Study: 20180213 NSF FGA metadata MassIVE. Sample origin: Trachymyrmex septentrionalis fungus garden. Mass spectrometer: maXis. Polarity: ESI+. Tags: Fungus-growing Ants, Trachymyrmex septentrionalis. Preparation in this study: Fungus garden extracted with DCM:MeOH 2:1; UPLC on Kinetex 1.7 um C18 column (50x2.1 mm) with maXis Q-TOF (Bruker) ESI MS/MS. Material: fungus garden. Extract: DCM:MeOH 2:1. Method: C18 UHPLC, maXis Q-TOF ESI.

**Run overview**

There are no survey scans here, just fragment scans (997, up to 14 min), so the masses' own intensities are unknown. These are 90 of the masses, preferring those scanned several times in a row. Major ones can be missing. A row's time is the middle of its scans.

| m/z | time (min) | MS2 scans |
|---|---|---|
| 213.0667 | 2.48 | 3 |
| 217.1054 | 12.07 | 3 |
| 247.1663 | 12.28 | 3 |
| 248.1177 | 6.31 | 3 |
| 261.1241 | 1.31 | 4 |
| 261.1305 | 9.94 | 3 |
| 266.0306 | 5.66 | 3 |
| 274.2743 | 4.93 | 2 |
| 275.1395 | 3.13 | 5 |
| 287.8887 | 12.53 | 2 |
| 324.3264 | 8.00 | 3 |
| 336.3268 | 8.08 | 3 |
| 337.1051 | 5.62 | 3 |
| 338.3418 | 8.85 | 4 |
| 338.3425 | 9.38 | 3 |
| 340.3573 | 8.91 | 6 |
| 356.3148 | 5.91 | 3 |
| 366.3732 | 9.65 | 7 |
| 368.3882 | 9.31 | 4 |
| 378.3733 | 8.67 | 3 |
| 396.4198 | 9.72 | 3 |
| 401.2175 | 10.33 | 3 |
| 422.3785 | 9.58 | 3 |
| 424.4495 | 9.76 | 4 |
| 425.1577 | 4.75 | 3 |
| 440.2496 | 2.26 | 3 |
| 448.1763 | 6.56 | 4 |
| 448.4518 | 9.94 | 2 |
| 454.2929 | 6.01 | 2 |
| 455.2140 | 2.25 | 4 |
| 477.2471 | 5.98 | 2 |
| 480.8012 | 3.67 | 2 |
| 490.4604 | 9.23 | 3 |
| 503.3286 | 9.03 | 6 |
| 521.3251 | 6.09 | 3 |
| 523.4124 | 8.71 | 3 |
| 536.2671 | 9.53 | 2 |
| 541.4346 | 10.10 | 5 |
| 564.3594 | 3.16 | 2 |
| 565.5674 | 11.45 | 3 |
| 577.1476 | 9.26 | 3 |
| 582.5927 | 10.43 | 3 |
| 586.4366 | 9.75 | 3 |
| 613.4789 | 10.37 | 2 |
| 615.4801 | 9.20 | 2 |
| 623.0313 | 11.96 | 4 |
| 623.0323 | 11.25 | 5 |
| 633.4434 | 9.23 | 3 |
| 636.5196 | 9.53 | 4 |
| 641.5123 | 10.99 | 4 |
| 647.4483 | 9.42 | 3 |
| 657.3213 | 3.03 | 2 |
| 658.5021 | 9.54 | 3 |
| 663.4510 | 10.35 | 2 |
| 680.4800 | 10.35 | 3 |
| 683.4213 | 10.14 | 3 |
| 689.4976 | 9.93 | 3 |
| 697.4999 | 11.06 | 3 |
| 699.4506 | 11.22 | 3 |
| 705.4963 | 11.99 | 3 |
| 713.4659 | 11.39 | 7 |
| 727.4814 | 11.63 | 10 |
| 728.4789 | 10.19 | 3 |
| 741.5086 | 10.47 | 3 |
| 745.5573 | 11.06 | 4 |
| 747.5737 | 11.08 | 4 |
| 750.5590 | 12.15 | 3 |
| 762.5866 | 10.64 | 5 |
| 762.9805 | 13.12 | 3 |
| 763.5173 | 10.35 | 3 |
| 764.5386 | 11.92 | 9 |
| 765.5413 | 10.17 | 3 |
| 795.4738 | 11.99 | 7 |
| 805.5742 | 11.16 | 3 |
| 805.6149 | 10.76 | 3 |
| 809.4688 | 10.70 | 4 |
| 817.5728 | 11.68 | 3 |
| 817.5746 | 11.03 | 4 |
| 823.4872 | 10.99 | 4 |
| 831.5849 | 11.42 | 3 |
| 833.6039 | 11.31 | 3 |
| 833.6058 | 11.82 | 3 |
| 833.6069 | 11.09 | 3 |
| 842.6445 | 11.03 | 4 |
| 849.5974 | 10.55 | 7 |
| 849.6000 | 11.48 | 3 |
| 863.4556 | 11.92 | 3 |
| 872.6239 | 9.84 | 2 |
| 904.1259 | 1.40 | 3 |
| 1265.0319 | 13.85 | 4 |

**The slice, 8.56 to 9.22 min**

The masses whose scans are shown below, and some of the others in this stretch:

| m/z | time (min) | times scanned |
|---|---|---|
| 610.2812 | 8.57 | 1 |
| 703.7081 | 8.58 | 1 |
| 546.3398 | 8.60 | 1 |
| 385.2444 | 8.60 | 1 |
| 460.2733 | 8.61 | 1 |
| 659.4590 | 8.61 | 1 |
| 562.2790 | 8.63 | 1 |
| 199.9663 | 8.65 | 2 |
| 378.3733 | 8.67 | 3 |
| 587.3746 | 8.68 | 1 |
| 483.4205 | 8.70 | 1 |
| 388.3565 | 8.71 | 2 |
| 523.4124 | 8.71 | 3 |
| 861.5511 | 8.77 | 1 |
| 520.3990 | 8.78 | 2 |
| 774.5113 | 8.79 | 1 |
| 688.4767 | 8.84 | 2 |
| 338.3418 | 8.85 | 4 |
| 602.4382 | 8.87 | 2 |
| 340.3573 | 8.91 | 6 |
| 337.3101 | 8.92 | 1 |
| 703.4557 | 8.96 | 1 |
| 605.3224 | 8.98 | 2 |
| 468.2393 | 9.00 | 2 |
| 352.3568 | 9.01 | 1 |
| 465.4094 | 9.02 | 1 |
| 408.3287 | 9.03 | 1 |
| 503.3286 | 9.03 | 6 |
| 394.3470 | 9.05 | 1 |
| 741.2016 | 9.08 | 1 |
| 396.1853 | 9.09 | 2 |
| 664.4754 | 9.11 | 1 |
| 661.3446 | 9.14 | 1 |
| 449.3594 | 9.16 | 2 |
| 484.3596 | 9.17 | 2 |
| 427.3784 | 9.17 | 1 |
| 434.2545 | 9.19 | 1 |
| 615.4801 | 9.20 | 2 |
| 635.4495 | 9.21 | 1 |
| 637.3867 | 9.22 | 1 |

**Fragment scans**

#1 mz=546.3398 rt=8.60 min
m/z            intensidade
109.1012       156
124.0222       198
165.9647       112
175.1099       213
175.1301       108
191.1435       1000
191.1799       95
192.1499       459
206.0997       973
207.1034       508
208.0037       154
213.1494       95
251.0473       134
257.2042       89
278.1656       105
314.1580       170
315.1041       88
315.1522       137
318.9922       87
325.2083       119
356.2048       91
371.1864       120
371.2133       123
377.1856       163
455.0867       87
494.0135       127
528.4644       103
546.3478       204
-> Small ions: 109.1012 C8H13+. No formula scored well. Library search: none.

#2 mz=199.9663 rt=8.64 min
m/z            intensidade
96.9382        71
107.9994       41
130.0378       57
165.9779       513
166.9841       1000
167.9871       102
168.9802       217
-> Tentative composition C7H6NS3+. A better scan would help confirm this.
Peaks: 165.9779 = C7H4NS2+ (H2S lost)

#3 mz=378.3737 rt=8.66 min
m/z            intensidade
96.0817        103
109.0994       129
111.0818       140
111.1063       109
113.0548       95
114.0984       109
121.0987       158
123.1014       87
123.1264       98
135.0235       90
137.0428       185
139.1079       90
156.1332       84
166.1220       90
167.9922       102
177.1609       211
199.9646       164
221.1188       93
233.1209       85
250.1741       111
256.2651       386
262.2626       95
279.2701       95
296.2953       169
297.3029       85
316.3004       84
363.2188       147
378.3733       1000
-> Small ions: 96.0817 C6H10N+. No formula scored well. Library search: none.

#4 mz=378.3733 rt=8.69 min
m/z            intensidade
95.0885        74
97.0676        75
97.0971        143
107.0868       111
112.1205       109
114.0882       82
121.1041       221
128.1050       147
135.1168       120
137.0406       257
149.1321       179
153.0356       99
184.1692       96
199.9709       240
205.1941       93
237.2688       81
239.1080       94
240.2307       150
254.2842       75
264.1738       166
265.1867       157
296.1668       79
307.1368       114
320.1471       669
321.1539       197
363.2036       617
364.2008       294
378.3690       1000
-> Small ions: 149.1321 C11H17+, 135.1168 C10H15+. No formula scored well. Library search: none.

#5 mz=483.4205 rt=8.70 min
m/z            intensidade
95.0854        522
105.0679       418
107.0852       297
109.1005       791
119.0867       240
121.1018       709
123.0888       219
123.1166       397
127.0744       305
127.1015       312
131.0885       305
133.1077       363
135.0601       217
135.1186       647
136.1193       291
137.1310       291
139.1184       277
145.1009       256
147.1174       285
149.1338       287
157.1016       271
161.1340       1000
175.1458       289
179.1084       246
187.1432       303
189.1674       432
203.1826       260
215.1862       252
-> Small ions: 157.1016 C12H13+, 147.1174 C11H15+, 145.1009 C11H13+, 123.1166 C9H15+, 121.1018 C9H13+, 107.0852 C8H11+, 95.0854 C7H11+. No formula scored well. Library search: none.

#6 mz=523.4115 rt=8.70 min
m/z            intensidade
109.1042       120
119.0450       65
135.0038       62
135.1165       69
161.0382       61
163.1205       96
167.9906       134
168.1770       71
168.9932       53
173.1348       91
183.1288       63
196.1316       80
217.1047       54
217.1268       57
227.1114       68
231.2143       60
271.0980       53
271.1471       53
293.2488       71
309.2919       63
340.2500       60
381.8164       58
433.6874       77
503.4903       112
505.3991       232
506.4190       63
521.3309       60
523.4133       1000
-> Neutral losses: H2O to 505.3991. Small ions: 135.1165 C10H15+. No formula scored well. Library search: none.

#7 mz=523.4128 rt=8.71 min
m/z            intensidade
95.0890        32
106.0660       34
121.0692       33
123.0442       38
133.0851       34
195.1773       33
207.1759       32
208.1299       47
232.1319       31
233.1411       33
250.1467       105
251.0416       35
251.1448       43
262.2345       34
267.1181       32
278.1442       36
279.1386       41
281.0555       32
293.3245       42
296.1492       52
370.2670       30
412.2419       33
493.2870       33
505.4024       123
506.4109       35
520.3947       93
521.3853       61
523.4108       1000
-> Neutral losses: H2O to 505.4024. Small ions: 106.0660 C7H8N+. No formula scored well. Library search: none.

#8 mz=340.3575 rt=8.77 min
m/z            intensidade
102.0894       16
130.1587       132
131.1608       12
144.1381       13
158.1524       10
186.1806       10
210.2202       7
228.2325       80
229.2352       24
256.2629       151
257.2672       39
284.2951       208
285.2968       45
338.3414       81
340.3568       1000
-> C22H46NO+; most likely C22H45NO as [M+H]+. No structure assigned. Class: Fatty Acyls.
Peaks: 130.1587 = C8H20N+; 144.1381 = C8H18NO+; 158.1524 = C9H20NO+; 228.2325 = C14H30NO+; 256.2629 = C16H34NO+ (C6H12 lost); 284.2951 = C18H38NO+ (C4H8 lost); 340.3568 = C22H46NO+ precursor

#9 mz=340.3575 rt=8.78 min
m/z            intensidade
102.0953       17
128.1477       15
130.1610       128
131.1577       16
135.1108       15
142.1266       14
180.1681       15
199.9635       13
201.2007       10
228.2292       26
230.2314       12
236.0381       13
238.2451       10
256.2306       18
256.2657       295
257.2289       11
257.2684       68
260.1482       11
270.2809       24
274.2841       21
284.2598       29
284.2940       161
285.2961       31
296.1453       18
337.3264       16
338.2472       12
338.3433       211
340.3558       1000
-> Tentative composition C22H46NO+. A better scan would help confirm this.

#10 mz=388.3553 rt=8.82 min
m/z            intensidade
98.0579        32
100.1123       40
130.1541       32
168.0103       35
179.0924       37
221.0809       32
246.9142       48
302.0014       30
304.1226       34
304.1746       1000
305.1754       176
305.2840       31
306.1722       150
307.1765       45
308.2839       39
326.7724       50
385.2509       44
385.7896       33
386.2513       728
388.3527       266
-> Tentative composition C26H46NO+. A better scan would help confirm this. Much of the strong signal is not assigned to this ion.

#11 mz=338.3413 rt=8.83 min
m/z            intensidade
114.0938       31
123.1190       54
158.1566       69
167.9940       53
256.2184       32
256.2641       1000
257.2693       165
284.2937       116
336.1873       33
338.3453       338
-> C22H44NO+; most likely C22H43NO as [M+H]+. No structure assigned. A better scan would help confirm this.
Peaks: 256.2641 = C16H34NO+ (C6H10 lost); 284.2937 = C18H38NO+ (C4H6 lost)
Structure candidates for C22H43NO [M+H]+, most likely first: N-cyclohexylhexadecanamide, CCCCCCCCCCCCCCCC(=O)NC1CCCCC1 31%; something else 69%

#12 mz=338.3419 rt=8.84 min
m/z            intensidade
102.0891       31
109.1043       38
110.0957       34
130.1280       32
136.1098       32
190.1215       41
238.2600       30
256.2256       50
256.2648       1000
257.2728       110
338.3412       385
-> Tentative composition C22H44NO+. Class: Fatty Acyls.
Peaks: 256.2648 = C16H34NO+ (C6H10 lost); 338.3412 = C22H44NO+ precursor
Structure candidates for C22H43NO [M+H]+, most likely first: N-cyclohexylhexadecanamide, CCCCCCCCCCCCCCCC(=O)NC1CCCCC1 19%; something else 81%

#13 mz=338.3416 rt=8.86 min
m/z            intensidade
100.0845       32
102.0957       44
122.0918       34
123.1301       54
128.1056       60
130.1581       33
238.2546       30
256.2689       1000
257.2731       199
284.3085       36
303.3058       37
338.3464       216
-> The ion is C22H44NO+. Much of the strong signal is not assigned to this ion.

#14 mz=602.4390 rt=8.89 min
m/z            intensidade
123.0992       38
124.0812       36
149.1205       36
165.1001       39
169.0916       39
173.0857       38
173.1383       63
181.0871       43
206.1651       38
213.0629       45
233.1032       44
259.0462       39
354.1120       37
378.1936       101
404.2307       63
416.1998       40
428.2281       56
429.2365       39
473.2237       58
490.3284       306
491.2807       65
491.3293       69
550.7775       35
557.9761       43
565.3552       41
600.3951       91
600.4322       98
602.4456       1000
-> Small ions: 173.1383 C7H17N4O+. No formula scored well. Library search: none.

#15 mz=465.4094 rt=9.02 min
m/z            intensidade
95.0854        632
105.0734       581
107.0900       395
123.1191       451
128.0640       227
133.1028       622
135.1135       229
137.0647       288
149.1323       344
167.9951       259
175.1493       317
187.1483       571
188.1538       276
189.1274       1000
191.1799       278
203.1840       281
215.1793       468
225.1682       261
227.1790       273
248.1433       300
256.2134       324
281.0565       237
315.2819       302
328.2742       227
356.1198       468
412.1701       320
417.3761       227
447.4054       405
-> Small ions: 149.1323 C11H17+, 95.0854 C7H11+. No formula scored well. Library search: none.

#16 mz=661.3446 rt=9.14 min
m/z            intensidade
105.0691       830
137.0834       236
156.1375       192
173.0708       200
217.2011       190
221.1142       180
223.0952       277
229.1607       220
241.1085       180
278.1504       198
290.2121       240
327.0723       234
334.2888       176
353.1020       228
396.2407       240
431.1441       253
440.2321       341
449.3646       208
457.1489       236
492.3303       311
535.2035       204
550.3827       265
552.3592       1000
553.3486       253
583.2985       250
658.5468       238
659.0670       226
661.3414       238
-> Neutral losses: C6H6 to 583.2985. No formula scored well. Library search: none.

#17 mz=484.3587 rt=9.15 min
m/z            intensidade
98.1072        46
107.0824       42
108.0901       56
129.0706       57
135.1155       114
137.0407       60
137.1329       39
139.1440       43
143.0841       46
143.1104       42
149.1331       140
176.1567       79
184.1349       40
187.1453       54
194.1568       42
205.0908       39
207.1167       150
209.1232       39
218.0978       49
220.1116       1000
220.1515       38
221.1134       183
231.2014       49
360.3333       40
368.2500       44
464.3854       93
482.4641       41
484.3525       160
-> Small ions: 149.1331 C11H17+, 129.0706 C10H9+. No formula scored well. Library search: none.

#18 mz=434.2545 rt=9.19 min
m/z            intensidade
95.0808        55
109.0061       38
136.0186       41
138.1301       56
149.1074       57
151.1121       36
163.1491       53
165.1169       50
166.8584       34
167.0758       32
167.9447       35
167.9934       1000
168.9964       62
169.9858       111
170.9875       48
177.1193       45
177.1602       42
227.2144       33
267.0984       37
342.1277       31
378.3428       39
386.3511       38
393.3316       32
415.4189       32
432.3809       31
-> Tentative composition C25H40NOS2+.
Peaks: 163.1491 = C12H19+; 167.9934 = C7H6NS2+
Structure candidates for C25H39NOS2 [M+H]+, most likely first: CCCCCCCCCCCCCCCCCC(=O)Sc1nc2ccccc2s1 (in silico) 11%; something else 89%

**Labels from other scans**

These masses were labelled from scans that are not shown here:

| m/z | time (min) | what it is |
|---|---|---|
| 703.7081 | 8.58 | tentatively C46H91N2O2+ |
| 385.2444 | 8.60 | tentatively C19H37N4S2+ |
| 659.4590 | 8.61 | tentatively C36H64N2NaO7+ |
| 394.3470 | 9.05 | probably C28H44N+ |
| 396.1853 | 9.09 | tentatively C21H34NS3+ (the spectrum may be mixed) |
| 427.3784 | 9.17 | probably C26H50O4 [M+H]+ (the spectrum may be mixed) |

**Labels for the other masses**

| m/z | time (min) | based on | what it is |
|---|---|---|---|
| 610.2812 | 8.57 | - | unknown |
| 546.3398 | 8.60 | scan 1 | unknown |
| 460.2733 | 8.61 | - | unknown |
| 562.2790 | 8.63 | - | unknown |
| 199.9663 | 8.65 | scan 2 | tentatively C7H6NS3+ |
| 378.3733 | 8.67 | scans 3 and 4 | unknown |
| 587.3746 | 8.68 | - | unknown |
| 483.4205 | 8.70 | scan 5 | unknown |
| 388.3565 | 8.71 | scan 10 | tentatively C26H46NO+ (the spectrum may be mixed) |
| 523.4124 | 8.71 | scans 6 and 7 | unknown |
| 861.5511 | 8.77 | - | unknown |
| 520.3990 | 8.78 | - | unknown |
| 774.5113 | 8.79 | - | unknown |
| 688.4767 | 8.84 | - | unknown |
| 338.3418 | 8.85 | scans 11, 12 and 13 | probably C22H43NO [M+H]+ |
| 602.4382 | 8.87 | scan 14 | unknown |
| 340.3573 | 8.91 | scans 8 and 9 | probably C22H45NO [M+H]+ |
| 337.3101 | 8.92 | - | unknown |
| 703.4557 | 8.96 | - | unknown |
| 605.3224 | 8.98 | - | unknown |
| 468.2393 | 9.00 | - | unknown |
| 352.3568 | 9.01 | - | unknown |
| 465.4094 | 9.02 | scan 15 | unknown |
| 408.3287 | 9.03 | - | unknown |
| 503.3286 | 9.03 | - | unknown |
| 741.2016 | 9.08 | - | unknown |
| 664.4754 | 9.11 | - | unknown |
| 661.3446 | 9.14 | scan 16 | unknown |
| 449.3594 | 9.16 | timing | probably [M+Na]+ of the molecule that gives 427.3784 (C26H50O4) |
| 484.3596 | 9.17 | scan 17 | unknown |
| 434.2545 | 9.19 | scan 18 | tentatively C25H40NOS2+ |
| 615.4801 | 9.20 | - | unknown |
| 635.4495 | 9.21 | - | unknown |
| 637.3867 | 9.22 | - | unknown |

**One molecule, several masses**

- At 9.17 min, 2 masses probably come from one molecule, C26H50O4: 427.3784 [M+H]+ and 449.3594 [M+Na]+.